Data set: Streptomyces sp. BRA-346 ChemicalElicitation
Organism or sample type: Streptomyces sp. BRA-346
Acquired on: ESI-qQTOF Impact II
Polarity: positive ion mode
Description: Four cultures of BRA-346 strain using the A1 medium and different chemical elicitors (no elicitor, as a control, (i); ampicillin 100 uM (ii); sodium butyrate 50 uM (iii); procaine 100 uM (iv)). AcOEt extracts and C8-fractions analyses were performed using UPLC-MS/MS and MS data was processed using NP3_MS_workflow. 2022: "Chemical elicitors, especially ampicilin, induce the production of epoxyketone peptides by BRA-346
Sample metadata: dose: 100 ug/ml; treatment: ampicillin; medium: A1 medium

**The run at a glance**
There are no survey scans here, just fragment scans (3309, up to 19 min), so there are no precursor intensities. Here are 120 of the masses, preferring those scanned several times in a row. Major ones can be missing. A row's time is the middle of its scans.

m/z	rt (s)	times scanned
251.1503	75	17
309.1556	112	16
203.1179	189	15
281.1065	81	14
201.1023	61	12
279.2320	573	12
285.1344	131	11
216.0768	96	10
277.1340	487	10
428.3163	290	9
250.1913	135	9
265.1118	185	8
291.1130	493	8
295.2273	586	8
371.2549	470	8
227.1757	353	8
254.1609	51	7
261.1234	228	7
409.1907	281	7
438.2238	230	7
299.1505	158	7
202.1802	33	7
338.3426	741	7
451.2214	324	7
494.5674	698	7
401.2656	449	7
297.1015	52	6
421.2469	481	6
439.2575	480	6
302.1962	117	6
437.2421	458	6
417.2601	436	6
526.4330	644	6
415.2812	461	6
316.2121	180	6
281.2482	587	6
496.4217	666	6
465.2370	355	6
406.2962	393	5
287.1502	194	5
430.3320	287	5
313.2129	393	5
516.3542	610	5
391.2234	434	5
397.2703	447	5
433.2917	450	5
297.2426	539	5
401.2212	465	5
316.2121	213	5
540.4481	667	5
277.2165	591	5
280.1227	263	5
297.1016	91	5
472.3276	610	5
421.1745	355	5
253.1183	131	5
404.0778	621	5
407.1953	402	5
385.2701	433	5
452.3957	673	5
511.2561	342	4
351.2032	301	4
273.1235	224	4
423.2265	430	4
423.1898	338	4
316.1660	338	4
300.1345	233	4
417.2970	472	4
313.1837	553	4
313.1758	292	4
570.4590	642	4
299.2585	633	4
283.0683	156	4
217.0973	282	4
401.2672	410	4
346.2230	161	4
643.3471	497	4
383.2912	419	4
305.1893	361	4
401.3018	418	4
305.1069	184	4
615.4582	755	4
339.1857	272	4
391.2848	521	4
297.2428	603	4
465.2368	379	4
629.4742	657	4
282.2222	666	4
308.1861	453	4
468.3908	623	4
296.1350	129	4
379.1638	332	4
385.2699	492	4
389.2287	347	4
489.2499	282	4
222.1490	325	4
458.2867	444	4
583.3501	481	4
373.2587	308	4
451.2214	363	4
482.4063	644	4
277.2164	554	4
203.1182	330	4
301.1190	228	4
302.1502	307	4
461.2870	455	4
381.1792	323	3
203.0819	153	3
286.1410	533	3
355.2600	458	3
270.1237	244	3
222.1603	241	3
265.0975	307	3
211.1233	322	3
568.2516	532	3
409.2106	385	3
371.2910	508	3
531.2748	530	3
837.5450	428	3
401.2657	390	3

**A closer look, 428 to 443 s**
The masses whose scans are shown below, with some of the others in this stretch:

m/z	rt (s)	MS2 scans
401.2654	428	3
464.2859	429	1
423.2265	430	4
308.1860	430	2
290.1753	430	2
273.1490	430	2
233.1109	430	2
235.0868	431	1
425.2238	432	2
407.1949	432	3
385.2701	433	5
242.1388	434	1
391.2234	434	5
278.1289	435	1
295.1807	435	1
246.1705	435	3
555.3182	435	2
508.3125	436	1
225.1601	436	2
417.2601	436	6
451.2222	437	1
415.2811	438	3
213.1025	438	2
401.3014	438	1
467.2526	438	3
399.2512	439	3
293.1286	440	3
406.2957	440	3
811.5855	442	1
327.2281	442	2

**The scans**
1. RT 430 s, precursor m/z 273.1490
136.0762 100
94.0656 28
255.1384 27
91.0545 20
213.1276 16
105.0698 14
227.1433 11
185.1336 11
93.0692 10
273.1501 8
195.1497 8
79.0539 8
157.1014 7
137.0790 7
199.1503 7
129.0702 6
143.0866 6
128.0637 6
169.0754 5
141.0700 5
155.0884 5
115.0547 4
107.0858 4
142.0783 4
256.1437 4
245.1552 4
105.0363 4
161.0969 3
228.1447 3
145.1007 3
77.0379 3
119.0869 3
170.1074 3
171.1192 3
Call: Tentative composition C17H21O3+. Much of the strong signal is not assigned to this ion.

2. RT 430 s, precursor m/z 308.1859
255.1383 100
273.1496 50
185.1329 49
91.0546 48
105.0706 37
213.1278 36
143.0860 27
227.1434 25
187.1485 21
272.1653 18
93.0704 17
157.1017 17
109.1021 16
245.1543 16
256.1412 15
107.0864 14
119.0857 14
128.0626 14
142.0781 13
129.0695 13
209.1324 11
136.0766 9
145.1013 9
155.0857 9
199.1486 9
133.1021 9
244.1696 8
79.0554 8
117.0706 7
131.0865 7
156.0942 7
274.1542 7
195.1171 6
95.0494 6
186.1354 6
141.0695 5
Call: Ion formula C17H26NO4+; adduct and structure open.
Peak assignments:
  m/z 79.0554 C6H7+
  m/z 91.0546 C7H7+
  m/z 93.0704 C7H9+
  m/z 95.0494 C6H7O+
  m/z 105.0706 C8H9+
  m/z 107.0864 C8H11+
  m/z 109.1021 C8H13+
  m/z 117.0706 C9H9+
  m/z 119.0857 C9H11+
  m/z 128.0626 C10H8+•
  m/z 131.0865 C10H11+
  m/z 133.1021 C10H13+
  m/z 136.0766 C8H10NO+
  m/z 142.0781 C11H10+•
  m/z 143.0860 C11H11+
  m/z 145.1013 C11H13+
  m/z 155.0857 C12H11+
  m/z 157.1017 C12H13+
  m/z 185.1329 C14H17+
  m/z 187.1485 C14H19+
  m/z 195.1171 C15H15+
  m/z 199.1486 C15H19+
  m/z 209.1324 C16H17+
  m/z 213.1278 C15H17O+
  m/z 227.1434 C16H19O+
  m/z 244.1696 C16H22NO+ (CH2O2 + H2O lost)
  m/z 245.1543 C16H21O2+ (CH5NO2 lost)
  m/z 255.1383 C17H19O2+ (2 H2O + NH3 lost)
  m/z 272.1653 C17H22NO2+ (2 H2O lost)
  m/z 273.1496 C17H21O3+ (H2O + NH3 lost)

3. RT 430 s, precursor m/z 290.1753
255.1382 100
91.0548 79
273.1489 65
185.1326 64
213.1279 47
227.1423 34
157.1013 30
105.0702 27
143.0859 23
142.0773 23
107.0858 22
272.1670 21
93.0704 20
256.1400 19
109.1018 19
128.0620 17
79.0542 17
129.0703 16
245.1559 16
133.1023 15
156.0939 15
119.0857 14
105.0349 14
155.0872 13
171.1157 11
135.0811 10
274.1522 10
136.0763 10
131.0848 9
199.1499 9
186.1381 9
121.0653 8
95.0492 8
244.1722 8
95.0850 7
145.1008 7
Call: Ion formula C17H24NO3+; adduct and structure open.
Peak assignments:
  m/z 79.0542 C6H7+
  m/z 91.0548 C7H7+
  m/z 93.0704 C7H9+
  m/z 95.0492 C6H7O+
  m/z 95.0850 C7H11+
  m/z 105.0349 C7H5O+
  m/z 105.0702 C8H9+
  m/z 107.0858 C8H11+
  m/z 109.1018 C8H13+
  m/z 119.0857 C9H11+
  m/z 121.0653 C8H9O+
  m/z 128.0620 C10H8+•
  m/z 129.0703 C10H9+
  m/z 133.1023 C10H13+
  m/z 135.0811 C9H11O+
  m/z 136.0763 C8H10NO+
  m/z 142.0773 C11H10+•
  m/z 143.0859 C11H11+
  m/z 156.0939 C12H12+•
  m/z 157.1013 C12H13+
  m/z 185.1326 C14H17+
  m/z 199.1499 C15H19+ (C2H5NO3 lost)
  m/z 213.1279 C15H17O+ (C2H7NO2 lost)
  m/z 245.1559 C16H21O2+ (CH3NO lost)
  m/z 255.1382 C17H19O2+ (H2O + NH3 lost)
  m/z 272.1670 C17H22NO2+ (H2O lost)
  m/z 273.1489 C17H21O3+ (NH3 lost)

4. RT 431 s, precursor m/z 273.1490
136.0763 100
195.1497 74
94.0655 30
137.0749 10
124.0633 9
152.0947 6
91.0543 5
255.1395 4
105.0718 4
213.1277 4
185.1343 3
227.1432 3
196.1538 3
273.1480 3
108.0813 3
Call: Tentative composition C17H21O3+. This scan alone may not settle the call. Much of the strong signal is not assigned to this ion.

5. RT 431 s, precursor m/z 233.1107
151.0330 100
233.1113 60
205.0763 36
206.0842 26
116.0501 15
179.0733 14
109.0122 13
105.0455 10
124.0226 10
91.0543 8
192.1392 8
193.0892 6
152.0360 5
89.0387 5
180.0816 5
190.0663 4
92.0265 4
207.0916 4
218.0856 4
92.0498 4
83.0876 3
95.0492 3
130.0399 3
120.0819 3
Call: Tentative composition C13H17N2S+.
Chance of each structure for C13H16N2S [M+H]+:
  N-Cyclohexyl-1,3-benzothiazol-2-amine, c1ccc2sc(NC3CCCCC3)nc2c1, p=0.24
  something else, p=0.76
Peak assignments:
  m/z 89.0387 C7H5+
  m/z 91.0543 C7H7+
  m/z 105.0455 C6H5N2+
  m/z 116.0501 C8H6N+
  m/z 124.0226 C6H6NS+
  m/z 151.0330 C7H7N2S+ (C6H10 lost)
  m/z 233.1113 C13H17N2S+ (precursor)

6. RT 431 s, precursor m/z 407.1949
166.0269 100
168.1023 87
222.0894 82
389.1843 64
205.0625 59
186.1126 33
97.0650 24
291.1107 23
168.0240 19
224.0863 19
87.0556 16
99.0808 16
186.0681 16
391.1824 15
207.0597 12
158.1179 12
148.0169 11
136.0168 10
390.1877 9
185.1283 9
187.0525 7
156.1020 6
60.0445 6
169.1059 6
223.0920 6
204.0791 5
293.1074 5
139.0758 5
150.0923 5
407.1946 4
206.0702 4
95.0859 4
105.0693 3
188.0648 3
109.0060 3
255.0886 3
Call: Precursor loses H2O to 389.1843. Small ions: 87.0556 C3H7N2O+, 60.0445 C2H6NO+.

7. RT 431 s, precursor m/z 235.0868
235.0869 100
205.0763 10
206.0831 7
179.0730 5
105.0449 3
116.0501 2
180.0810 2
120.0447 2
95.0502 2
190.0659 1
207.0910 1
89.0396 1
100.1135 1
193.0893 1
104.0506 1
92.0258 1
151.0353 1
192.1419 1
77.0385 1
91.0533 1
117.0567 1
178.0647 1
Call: Tentative composition C15H11N2O+.
Chance of each structure for C15H10N2O [M+H]+:
  5,10-dihydroindolo[3,2-b]quinolin-11-one, O=c1c2ccccc2[nH]c2c1[nH]c1ccccc12, p=0.08
  Isoindolo(1,2-b)quinazolin-10(12H)-one, O=c1c2ccccc2nc2n1Cc1ccccc1-2, p=0.04
  something else, p=0.88
Peak assignments:
  m/z 77.0385 C6H5+
  m/z 89.0396 C7H5+
  m/z 104.0506 C7H6N+
  m/z 105.0449 C6H5N2+
  m/z 116.0501 C8H6N+
  m/z 120.0447 C7H6NO+
  m/z 179.0730 C13H9N+•
  m/z 180.0810 C13H10N+ (C2HNO lost)
  m/z 190.0659 C14H8N+ (CH3NO lost)
  m/z 205.0763 C14H9N2+ (CH2O lost)
  m/z 235.0869 C15H11N2O+ (precursor)

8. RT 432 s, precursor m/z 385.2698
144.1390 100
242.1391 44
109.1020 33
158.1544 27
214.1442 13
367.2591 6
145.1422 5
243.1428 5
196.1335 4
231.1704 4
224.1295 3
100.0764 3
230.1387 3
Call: Ion formula C20H37N2O5+; adduct and structure open. Possibly formed in the source.
Peak assignments:
  m/z 109.1020 C8H13+
  m/z 144.1390 C8H18NO+
  m/z 158.1544 C9H20NO+
  m/z 196.1335 C11H18NO2+
  m/z 214.1442 C11H20NO3+
  m/z 242.1391 C12H20NO4+
  m/z 367.2591 C20H35N2O4+ (H2O lost)

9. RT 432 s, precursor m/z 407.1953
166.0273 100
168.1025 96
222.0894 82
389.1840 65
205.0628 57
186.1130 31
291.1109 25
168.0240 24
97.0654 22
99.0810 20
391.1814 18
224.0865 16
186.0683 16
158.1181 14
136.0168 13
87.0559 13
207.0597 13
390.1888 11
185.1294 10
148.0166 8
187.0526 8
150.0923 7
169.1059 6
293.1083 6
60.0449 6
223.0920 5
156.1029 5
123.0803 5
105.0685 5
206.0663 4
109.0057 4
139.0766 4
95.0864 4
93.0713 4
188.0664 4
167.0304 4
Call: Small ions: 156.1029 C8H14NO2+, 150.0923 C9H12NO+, 99.0810 C6H11O+, 97.0654 C6H9O+, 87.0559 C3H7N2O+, 60.0449 C2H6NO+.

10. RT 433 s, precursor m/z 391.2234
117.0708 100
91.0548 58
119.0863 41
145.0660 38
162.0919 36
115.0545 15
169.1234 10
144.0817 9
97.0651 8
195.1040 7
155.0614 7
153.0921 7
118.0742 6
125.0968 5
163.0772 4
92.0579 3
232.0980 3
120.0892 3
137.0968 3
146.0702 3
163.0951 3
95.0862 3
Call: Tentative composition C21H31N2O5+.
Peak assignments:
  m/z 91.0548 C7H7+
  m/z 97.0651 C6H9O+
  m/z 115.0545 C9H7+
  m/z 117.0708 C9H9+
  m/z 119.0863 C9H11+
  m/z 125.0968 C8H13O+
  m/z 144.0817 C10H10N+
  m/z 145.0660 C10H9O+
  m/z 153.0921 C9H13O2+
  m/z 155.0614 C10H7N2+
  m/z 162.0919 C10H12NO+
  m/z 169.1234 C10H17O2+

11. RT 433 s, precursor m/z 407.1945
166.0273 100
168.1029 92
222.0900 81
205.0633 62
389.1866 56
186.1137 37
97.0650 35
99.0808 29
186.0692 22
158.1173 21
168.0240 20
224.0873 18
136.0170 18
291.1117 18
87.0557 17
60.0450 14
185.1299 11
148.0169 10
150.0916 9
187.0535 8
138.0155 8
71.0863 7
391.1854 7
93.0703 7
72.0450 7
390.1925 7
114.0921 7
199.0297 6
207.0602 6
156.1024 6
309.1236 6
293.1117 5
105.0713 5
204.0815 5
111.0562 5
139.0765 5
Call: Precursor loses H2O to 389.1866. Small ions: 114.0921 C6H12NO+, 93.0703 C7H9+, 87.0557 C3H7N2O+, 72.0450 C3H6NO+, 71.0863 C5H11+, 60.0450 C2H6NO+. Formula candidates: C22H28N2NaO4+, score 0.12.

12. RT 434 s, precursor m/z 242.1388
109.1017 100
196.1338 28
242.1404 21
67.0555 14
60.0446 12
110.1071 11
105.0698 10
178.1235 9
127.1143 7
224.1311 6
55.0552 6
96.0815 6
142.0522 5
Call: Ion formula C12H20NO4+; adduct and structure open. Class: Carboxylic acids and derivatives.
Peak assignments:
  m/z 55.0552 C4H7+
  m/z 60.0446 C2H6NO+
  m/z 96.0815 C6H10N+
  m/z 105.0698 C8H9+
  m/z 109.1017 C8H13+
  m/z 178.1235 C11H16NO+ (CH2O2 + H2O lost)
  m/z 196.1338 C11H18NO2+ (CH2O2 lost)
  m/z 242.1404 C12H20NO4+ (precursor)

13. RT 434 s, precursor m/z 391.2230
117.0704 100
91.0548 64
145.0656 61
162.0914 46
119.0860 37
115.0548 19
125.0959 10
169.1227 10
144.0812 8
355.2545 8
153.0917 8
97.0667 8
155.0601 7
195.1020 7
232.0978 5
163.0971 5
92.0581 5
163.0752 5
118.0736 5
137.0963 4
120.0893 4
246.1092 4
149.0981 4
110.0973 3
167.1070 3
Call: Tentative composition C21H31N2O5+.
Peak assignments:
  m/z 91.0548 C7H7+
  m/z 115.0548 C9H7+
  m/z 117.0704 C9H9+
  m/z 119.0860 C9H11+
  m/z 125.0959 C8H13O+
  m/z 137.0963 C9H13O+
  m/z 144.0812 C10H10N+
  m/z 145.0656 C10H9O+
  m/z 153.0917 C9H13O2+
  m/z 155.0601 C10H7N2+
  m/z 162.0914 C10H12NO+
  m/z 163.0752 C10H11O2+
  m/z 169.1227 C10H17O2+
  m/z 195.1020 C11H15O3+
  m/z 232.0978 C13H14NO3+

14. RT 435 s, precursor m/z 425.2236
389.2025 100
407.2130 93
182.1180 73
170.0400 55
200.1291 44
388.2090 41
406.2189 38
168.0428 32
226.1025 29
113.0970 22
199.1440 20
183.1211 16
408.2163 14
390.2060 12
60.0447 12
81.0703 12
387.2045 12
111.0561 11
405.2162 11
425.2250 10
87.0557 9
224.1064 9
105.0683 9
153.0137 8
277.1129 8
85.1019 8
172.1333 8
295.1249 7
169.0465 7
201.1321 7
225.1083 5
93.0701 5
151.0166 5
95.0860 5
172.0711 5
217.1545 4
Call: Tentative composition C25H30FN2O3+.
Peak assignments:
  m/z 60.0447 C2H6NO+
  m/z 81.0703 C6H9+
  m/z 85.1019 C6H13+
  m/z 87.0557 C3H7N2O+
  m/z 93.0701 C7H9+
  m/z 95.0860 C7H11+
  m/z 113.0970 C7H13O+
  m/z 170.0400 C11H5FN+
  m/z 172.1333 C9H18NO2+
  m/z 182.1180 C10H16NO2+
  m/z 199.1440 C10H19N2O2+
  m/z 200.1291 C10H18NO3+
  m/z 217.1545 C10H21N2O3+
  m/z 225.1083 C16H14F+
  m/z 226.1025 C15H13FN+
  m/z 295.1249 C18H16FN2O+
  m/z 389.2025 C25H26FN2O+ (2 H2O lost)
  m/z 407.2130 C25H28FN2O2+ (H2O lost)
  m/z 425.2250 C25H30FN2O3+ (precursor)

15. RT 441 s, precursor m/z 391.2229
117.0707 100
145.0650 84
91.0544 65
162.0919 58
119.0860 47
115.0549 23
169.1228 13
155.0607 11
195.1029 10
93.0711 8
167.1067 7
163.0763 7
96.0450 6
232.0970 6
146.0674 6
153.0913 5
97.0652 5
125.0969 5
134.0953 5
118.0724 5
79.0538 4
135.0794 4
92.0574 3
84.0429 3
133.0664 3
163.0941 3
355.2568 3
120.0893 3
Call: Tentative composition C21H31N2O5+.
Peak assignments:
  m/z 79.0538 C6H7+
  m/z 91.0544 C7H7+
  m/z 93.0711 C7H9+
  m/z 96.0450 C5H6NO+
  m/z 97.0652 C6H9O+
  m/z 115.0549 C9H7+
  m/z 117.0707 C9H9+
  m/z 119.0860 C9H11+
  m/z 125.0969 C8H13O+
  m/z 145.0650 C10H9O+
  m/z 153.0913 C9H13O2+
  m/z 155.0607 C10H7N2+
  m/z 162.0919 C10H12NO+
  m/z 163.0763 C10H11O2+
  m/z 167.1067 C10H15O2+
  m/z 169.1228 C10H17O2+
  m/z 195.1029 C11H15O3+
  m/z 232.0970 C13H14NO3+

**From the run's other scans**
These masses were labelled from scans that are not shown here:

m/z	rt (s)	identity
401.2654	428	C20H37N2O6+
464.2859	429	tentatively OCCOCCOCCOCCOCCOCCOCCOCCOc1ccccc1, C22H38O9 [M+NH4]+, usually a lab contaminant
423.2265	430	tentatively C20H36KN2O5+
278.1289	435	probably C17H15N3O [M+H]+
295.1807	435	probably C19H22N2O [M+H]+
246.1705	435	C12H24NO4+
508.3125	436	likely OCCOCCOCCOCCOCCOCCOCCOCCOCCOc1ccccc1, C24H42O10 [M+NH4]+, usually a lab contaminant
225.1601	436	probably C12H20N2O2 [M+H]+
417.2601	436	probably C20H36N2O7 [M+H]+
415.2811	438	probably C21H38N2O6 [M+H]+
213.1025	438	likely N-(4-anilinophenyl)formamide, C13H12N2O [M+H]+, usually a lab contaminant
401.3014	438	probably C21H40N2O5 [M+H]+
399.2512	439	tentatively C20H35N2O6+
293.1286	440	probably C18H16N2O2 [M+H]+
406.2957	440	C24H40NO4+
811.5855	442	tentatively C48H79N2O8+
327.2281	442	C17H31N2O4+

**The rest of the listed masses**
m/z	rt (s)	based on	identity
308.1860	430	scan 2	C17H26NO4+
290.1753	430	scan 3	C17H24NO3+
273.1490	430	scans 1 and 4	tentatively C17H21O3+ (the spectrum may be mixed)
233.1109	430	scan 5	tentatively C13H17N2S+
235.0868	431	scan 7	tentatively C15H11N2O+
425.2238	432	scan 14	tentatively C25H30FN2O3+
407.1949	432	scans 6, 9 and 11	unknown
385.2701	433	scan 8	C20H37N2O5+
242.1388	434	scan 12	C12H20NO4+
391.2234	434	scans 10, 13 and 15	tentatively C21H31N2O5+
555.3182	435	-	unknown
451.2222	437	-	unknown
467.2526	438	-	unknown